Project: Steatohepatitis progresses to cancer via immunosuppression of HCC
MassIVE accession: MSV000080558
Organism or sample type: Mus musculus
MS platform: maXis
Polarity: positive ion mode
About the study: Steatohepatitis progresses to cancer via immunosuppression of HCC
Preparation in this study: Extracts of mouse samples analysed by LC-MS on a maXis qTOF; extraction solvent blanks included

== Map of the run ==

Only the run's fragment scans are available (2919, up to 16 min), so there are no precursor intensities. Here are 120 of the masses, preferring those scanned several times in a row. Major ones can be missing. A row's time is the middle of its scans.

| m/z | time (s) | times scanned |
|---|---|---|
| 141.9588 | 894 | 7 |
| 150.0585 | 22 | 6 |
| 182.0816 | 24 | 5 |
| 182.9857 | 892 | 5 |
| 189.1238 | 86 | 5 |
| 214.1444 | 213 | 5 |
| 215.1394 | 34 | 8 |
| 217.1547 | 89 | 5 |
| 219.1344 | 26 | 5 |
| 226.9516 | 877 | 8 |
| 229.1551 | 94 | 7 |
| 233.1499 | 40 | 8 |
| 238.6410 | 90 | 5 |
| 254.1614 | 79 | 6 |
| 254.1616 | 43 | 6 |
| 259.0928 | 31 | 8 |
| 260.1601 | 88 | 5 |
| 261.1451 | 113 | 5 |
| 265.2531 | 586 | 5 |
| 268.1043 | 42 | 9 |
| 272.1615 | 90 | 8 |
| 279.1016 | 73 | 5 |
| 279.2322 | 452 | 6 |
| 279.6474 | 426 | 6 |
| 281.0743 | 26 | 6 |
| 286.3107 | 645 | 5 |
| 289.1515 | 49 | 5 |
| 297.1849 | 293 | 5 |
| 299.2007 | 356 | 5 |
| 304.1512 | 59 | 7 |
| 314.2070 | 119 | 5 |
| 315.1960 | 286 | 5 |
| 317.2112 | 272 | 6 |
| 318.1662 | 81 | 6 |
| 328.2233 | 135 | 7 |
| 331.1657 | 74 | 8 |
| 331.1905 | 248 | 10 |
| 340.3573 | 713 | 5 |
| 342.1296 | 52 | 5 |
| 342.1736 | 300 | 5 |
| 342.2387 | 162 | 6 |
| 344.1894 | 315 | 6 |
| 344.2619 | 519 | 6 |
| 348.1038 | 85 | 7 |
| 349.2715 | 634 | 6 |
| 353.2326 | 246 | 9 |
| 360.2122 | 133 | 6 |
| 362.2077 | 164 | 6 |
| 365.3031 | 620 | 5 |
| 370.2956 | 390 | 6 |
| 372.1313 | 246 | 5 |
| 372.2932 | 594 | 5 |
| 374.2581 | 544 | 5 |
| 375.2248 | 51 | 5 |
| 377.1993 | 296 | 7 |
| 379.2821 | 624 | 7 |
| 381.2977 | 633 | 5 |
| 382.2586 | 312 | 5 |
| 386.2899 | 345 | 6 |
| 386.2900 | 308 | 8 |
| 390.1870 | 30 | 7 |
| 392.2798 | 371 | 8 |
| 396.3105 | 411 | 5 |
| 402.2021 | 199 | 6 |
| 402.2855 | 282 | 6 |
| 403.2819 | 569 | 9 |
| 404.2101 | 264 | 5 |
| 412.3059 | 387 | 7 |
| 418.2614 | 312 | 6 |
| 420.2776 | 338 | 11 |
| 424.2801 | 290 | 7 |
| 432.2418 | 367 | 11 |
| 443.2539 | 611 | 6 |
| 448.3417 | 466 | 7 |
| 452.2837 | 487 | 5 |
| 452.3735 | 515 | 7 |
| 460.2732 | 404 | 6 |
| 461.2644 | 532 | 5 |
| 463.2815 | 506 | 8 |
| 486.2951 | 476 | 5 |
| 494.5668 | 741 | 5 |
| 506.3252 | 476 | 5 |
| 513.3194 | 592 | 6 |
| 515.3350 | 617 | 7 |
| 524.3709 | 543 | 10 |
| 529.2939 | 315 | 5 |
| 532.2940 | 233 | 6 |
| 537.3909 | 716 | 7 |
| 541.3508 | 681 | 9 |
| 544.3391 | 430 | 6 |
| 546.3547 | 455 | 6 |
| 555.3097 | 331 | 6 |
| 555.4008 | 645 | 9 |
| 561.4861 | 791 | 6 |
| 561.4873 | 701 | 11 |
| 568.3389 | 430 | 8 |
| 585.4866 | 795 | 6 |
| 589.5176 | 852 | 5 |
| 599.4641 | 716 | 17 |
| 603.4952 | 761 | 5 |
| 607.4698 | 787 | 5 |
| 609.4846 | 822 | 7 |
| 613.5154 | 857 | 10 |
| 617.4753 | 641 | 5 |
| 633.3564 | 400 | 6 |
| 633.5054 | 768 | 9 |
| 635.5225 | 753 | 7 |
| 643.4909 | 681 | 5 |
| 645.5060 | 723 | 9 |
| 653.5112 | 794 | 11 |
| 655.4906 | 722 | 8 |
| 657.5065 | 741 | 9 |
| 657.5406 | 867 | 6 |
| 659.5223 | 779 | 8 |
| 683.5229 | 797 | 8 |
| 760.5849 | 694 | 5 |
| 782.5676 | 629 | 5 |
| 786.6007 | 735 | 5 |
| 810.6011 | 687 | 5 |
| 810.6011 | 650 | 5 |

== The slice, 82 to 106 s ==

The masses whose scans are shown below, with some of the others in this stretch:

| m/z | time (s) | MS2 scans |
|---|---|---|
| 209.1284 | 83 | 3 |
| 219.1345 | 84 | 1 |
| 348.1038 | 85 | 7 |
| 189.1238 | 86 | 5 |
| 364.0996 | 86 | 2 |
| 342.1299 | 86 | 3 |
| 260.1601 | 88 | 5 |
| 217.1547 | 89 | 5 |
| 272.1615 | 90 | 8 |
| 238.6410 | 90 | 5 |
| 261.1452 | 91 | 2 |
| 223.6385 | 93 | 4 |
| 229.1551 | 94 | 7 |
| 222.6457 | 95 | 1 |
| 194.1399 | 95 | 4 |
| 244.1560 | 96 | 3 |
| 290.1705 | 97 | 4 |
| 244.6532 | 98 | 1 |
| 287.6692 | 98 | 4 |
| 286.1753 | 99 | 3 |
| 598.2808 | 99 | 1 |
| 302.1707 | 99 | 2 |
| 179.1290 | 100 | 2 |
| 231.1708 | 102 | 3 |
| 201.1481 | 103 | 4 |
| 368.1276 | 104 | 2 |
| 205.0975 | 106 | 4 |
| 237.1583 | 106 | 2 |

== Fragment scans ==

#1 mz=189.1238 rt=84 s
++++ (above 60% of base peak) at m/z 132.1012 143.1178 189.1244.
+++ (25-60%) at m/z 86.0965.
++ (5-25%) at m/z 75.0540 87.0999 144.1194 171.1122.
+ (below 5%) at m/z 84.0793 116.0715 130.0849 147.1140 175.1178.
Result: The ion is C8H17N2O3+. Class: Carboxylic acids and derivatives.
Assigned peaks:
  86.0965 C5H12N+
  116.0715 C5H10NO2+
  132.1012 C6H14NO2+
  143.1178 C7H15N2O+
  171.1122 C8H15N2O2+
  189.1244 C8H17N2O3+ (precursor)

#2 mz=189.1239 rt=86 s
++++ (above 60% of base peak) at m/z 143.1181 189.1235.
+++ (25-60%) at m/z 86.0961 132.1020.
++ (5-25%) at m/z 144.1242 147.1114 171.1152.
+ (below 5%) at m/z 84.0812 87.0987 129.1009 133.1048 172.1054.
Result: C8H17N2O3+; most likely C8H16N2O3 as [M+H]+. No structure assigned. Class: Carboxylic acids and derivatives.
Candidates for C8H16N2O3 [M+H]+, with the chance of each:
  Gly-Ile, CCC(C)C(NC(=O)CN)C(=O)O: 0.17
  none of these: 0.83
Assigned peaks:
  86.0961 C5H12N+
  132.1020 C6H14NO2+
  143.1181 C7H15N2O+
  189.1235 C8H17N2O3+ (precursor)

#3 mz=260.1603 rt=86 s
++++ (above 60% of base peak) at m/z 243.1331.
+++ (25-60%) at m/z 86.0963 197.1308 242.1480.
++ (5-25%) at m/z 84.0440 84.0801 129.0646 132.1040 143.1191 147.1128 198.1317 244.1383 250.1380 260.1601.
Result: C11H22N3O4+; most likely C11H21N3O4 as [M+H]+. No structure assigned. Class: Carboxylic acids and derivatives.
Assigned peaks:
  84.0440 C4H6NO+
  84.0801 C5H10N+
  86.0963 C5H12N+
  147.1128 C6H15N2O2+
  243.1331 C11H19N2O4+
  260.1601 C11H22N3O4+ (precursor)

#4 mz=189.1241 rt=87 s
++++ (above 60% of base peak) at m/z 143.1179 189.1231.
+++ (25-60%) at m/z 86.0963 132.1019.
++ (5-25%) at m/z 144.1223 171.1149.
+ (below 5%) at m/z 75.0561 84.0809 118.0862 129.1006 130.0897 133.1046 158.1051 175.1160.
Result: C8H17N2O3+; most likely C8H16N2O3 as [M+H]+. No structure assigned. Class: Carboxylic acids and derivatives.
Candidates for C8H16N2O3 [M+H]+, with the chance of each:
  Gly-Ile, CCC(C)C(NC(=O)CN)C(=O)O: 0.17
  none of these: 0.83
Assigned peaks:
  84.0809 C5H10N+
  86.0963 C5H12N+
  132.1019 C6H14NO2+
  143.1179 C7H15N2O+
  189.1231 C8H17N2O3+ (precursor)

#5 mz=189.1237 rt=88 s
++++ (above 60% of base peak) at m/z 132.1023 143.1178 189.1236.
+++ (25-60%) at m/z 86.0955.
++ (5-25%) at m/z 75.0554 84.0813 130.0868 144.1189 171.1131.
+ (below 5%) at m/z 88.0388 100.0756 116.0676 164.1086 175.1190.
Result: C8H17N2O3+; most likely C8H16N2O3 as [M+H]+. No structure assigned. Class: Carboxylic acids and derivatives.
Candidates for C8H16N2O3 [M+H]+, with the chance of each:
  Gly-Ile, CCC(C)C(NC(=O)CN)C(=O)O: 0.17
  none of these: 0.83
Assigned peaks:
  75.0554 C2H7N2O+
  84.0813 C5H10N+
  86.0955 C5H12N+
  130.0868 C6H12NO2+
  132.1023 C6H14NO2+
  143.1178 C7H15N2O+
  171.1131 C8H15N2O2+
  189.1236 C8H17N2O3+ (precursor)

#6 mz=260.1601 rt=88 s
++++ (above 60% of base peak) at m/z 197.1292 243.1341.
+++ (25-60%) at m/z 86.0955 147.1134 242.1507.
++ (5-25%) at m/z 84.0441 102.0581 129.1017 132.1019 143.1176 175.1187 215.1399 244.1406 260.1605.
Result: C11H22N3O4+; most likely C11H21N3O4 as [M+H]+. No structure assigned.
Assigned peaks:
  84.0441 C4H6NO+
  86.0955 C5H12N+
  129.1017 C6H13N2O+
  132.1019 C6H14NO2+
  143.1176 C7H15N2O+
  147.1134 C6H15N2O2+
  197.1292 C10H17N2O2+
  215.1399 C10H19N2O3+
  242.1507 C11H20N3O3+
  243.1341 C11H19N2O4+
  260.1605 C11H22N3O4+ (precursor)

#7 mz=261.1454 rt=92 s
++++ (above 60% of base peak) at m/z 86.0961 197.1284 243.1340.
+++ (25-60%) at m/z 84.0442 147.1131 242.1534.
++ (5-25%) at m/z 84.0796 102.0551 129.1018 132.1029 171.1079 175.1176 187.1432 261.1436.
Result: C11H21N2O5+; most likely C11H20N2O5 as [M+H]+. No structure assigned. Class: Carboxylic acids and derivatives.
Candidates for C11H20N2O5 [M+H]+, with the chance of each:
  Glu-Leu, CC(C)CC(NC(=O)C(N)CCC(=O)O)C(=O)O: 0.17
  glutamylisoleucine, CCC(C)C(NC(=O)C(N)CCC(=O)O)C(=O)O: 0.14
  gamma-Glutamylleucine, CC(C)CC(NC(=O)CCC(N)C(=O)O)C(=O)O: 0.05
  none of these: 0.64
Assigned peaks:
  84.0442 C4H6NO+
  86.0961 C5H12N+
  102.0551 C4H8NO2+
  129.1018 C6H13N2O+
  132.1029 C6H14NO2+
  147.1131 C6H15N2O2+
  187.1432 C9H19N2O2+
  197.1284 C10H17N2O2+
  243.1340 C11H19N2O4+
  261.1436 C11H21N2O5+ (precursor)

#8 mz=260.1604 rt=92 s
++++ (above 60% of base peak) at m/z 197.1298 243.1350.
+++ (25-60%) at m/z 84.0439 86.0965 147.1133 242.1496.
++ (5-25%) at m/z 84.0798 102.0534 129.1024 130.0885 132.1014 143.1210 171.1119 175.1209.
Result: C11H22N3O4+; most likely C11H21N3O4 as [M+H]+. No structure assigned. Class: Carboxylic acids and derivatives.
Assigned peaks:
  84.0439 C4H6NO+
  84.0798 C5H10N+
  86.0965 C5H12N+
  129.1024 C6H13N2O+
  132.1014 C6H14NO2+
  147.1133 C6H15N2O2+
  171.1119 C8H15N2O2+
  197.1298 C10H17N2O2+
  242.1496 C11H20N3O3+
  243.1350 C11H19N2O4+

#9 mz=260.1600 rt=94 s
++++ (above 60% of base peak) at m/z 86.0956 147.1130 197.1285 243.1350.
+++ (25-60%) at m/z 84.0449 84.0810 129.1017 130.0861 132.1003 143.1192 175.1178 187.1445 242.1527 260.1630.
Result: C11H22N3O4+; most likely C11H21N3O4 as [M+H]+. No structure assigned.
Candidates for C11H21N3O4 [M+H]+, with the chance of each:
  Gln-Ile, CCC(C)C(NC(=O)C(N)CCC(N)=O)C(=O)O: 0.07
  Gln-Leu, CC(C)CC(NC(=O)C(N)CCC(N)=O)C(=O)O: 0.03
  none of these: 0.90
Assigned peaks:
  84.0449 C4H6NO+
  84.0810 C5H10N+
  86.0956 C5H12N+
  129.1017 C6H13N2O+
  130.0861 C6H12NO2+
  147.1130 C6H15N2O2+
  187.1445 C9H19N2O2+
  197.1285 C10H17N2O2+
  243.1350 C11H19N2O4+
  260.1630 C11H22N3O4+ (precursor)

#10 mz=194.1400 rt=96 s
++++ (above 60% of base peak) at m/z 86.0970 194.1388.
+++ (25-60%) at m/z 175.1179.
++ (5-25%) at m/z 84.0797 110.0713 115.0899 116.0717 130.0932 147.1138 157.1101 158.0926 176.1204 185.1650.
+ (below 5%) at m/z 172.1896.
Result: By mass alone: 86.0970 C5H12N+. Possible markers: 86.0970 (leucine or isoleucine immonium). No confident formula. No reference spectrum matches.

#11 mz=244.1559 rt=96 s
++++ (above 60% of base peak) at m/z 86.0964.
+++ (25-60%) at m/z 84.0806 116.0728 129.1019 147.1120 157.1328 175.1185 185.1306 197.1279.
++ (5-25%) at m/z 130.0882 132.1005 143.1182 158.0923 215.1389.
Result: By mass alone: 86.0964 C5H12N+, 84.0806 C5H10N+. Possible markers: 86.0964 (leucine or isoleucine immonium), 84.0806 (lysine or pipecolate immonium). No confident formula. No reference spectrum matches.

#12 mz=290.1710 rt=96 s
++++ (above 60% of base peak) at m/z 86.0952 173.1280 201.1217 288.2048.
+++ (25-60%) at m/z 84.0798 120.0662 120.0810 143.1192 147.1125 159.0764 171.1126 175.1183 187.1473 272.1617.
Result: Precursor loses H2O to 272.1617. By mass alone: 147.1125 C6H15N2O2+, 120.0810 C8H10N+, 120.0662 C4H10NO3+, 84.0798 C5H10N+. Possible markers: 120.0810 (phenylalanine immonium), 84.0798 (lysine or pipecolate immonium). No confident formula. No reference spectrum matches.

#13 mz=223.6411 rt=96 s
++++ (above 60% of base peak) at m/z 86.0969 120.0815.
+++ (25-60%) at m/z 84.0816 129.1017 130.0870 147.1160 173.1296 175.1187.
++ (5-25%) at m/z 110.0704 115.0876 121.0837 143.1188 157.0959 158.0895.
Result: No confident formula. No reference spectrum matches.

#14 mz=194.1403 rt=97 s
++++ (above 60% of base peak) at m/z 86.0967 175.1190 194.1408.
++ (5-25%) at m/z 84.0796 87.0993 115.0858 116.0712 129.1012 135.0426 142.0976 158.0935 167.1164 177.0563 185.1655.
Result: By mass alone: 115.0858 C5H11N2O+, 86.0967 C5H12N+. Possible markers: 86.0967 (leucine or isoleucine immonium). No confident formula. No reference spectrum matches.

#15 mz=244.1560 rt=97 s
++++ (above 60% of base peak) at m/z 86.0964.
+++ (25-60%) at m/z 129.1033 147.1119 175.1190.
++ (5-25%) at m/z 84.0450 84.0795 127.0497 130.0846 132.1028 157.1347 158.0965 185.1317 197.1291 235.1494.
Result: Best ion formula, uncertain: C12H22NO4+. The call may need more than this one scan.

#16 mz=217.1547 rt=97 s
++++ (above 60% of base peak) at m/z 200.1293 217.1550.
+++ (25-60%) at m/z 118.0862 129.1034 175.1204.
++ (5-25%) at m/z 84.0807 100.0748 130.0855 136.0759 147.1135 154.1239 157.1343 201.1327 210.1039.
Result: C10H21N2O3+; most likely C10H20N2O3 as [M+H]+. No structure assigned. Class: Carboxylic acids and derivatives.
Assigned peaks:
  84.0807 C5H10N+
  100.0748 C5H10NO+
  118.0862 C5H12NO2+
  130.0855 C6H12NO2+
  136.0759 C8H10NO+
  147.1135 C6H15N2O2+
  157.1343 C8H17N2O+
  200.1293 C10H18NO3+
  217.1550 C10H21N2O3+ (precursor)

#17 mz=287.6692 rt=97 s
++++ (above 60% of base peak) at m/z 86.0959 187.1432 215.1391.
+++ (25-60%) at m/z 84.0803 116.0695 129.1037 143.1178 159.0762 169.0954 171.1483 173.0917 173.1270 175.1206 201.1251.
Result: By mass alone: 86.0959 C5H12N+, 84.0803 C5H10N+. Possible markers: 86.0959 (leucine or isoleucine immonium), 84.0803 (lysine or pipecolate immonium). No confident formula. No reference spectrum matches.

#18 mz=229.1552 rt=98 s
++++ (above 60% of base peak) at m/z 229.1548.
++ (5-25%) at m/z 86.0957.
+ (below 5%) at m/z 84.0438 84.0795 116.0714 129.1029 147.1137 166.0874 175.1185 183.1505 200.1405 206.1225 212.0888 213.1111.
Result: C11H21N2O3+; most likely C11H20N2O3 as [M+H]+. No structure assigned. Class: Carboxylic acids and derivatives.
Assigned peaks:
  84.0438 C4H6NO+
  86.0957 C5H12N+
  116.0714 C5H10NO2+
  129.1029 C6H13N2O+
  147.1137 C6H15N2O2+
  166.0874 C9H12NO2+
  229.1548 C11H21N2O3+ (precursor)

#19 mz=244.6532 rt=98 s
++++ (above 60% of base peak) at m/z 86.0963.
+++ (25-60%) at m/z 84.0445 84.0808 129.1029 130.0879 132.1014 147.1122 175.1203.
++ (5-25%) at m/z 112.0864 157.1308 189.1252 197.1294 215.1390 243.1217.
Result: No confident formula. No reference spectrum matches.

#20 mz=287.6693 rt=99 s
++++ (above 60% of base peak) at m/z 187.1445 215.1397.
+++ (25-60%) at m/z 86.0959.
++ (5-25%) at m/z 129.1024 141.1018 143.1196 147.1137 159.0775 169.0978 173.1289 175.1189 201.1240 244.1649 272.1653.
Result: By mass alone: 86.0959 C5H12N+. Possible markers: 86.0959 (leucine or isoleucine immonium). No confident formula. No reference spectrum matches.

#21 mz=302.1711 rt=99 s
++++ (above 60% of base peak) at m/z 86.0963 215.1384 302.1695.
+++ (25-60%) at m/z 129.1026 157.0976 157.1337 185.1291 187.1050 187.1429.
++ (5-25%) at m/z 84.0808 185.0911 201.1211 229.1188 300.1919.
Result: C13H24N3O5+; most likely C13H23N3O5 as [M+H]+. No structure assigned.
Assigned peaks:
  84.0808 C5H10N+
  86.0963 C5H12N+
  129.1026 C6H13N2O+
  157.0976 C7H13N2O2+
  157.1337 C8H17N2O+
  185.0911 C8H13N2O3+
  185.1291 C9H17N2O2+
  187.1429 C9H19N2O2+
  215.1384 C10H19N2O3+
  229.1188 C10H17N2O4+
  302.1695 C13H24N3O5+ (precursor)

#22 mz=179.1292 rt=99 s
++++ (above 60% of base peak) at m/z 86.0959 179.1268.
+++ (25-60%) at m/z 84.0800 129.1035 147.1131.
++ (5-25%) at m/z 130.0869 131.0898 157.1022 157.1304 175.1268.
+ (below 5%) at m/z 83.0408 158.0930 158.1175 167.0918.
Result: By mass alone: 86.0959 C5H12N+, 84.0800 C5H10N+. Possible markers: 86.0959 (leucine or isoleucine immonium), 84.0800 (lysine or pipecolate immonium). No confident formula. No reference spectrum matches.

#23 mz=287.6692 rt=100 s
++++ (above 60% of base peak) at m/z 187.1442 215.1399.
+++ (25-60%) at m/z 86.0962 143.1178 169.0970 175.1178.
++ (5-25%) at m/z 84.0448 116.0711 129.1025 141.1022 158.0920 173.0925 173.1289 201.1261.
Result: By mass alone: 86.0962 C5H12N+, 84.0448 C4H6NO+. Possible markers: 86.0962 (leucine or isoleucine immonium), 84.0448 (glutamate or glutamine fragment). No confident formula. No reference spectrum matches.

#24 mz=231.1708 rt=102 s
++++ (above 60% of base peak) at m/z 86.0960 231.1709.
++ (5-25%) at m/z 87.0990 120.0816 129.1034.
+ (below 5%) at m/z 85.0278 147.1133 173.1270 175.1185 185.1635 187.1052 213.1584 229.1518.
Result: C11H23N2O3+; most likely C11H22N2O3 as [M+H]+. No structure assigned. Class: Carboxylic acids and derivatives.
Candidates for C11H22N2O3 [M+H]+, with the chance of each:
  CCCCNCC(=O)NC(C(=O)O)C(C)C: 0.06
  Leucylvaline, CC(C)CC(N)C(=O)NC(C(=O)O)C(C)C: 0.04
  none of these: 0.90
Assigned peaks:
  86.0960 C5H12N+
  120.0816 C8H10N+
  231.1709 C11H23N2O3+ (precursor)

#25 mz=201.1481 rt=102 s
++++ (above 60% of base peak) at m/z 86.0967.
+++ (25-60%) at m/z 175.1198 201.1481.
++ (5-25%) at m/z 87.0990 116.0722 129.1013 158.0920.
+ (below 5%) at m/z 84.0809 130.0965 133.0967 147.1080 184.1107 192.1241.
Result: By mass alone: 158.0920 C6H12N3O2+. No confident formula. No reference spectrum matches.

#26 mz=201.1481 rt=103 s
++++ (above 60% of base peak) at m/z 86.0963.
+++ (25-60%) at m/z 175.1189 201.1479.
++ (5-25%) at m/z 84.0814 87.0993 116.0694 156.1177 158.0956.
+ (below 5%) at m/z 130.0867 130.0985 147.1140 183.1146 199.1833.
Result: No confident formula. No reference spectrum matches.

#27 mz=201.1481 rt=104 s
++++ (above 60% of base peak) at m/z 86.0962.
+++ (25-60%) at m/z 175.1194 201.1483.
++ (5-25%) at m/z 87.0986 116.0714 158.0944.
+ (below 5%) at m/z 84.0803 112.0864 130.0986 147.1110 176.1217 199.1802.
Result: No confident formula. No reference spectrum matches.

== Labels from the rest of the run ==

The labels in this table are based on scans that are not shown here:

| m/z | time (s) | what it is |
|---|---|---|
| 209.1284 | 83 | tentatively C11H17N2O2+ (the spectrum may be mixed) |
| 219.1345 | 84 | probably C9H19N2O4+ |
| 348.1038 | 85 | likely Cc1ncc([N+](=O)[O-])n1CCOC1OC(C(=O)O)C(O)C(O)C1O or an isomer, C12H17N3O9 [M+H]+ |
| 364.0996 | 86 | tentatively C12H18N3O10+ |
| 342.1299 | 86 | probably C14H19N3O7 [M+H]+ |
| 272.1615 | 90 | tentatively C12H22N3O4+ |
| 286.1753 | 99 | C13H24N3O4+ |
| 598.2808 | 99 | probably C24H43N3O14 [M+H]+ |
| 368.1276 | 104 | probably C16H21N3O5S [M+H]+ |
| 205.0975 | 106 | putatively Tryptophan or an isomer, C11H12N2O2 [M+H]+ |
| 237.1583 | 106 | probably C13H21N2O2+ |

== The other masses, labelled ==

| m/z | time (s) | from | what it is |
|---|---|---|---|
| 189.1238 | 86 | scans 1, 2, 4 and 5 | probably C8H16N2O3 [M+H]+ |
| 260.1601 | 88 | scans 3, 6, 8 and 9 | probably C11H21N3O4 [M+H]+ |
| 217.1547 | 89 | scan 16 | probably C10H20N2O3 [M+H]+ |
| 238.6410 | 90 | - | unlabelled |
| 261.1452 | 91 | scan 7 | probably C11H20N2O5 [M+H]+ |
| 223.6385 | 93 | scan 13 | unlabelled |
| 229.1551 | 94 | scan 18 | probably C11H20N2O3 [M+H]+ |
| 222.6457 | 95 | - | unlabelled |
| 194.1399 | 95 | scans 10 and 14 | unlabelled |
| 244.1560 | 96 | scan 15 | tentatively C12H22NO4+ |
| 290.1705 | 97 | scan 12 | unlabelled |
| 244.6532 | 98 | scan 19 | unlabelled |
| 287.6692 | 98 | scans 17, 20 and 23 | unlabelled |
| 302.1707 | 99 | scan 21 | probably C13H23N3O5 [M+H]+ |
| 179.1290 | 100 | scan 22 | unlabelled |
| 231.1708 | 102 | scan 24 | probably C11H22N2O3 [M+H]+ |
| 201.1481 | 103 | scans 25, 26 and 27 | unlabelled |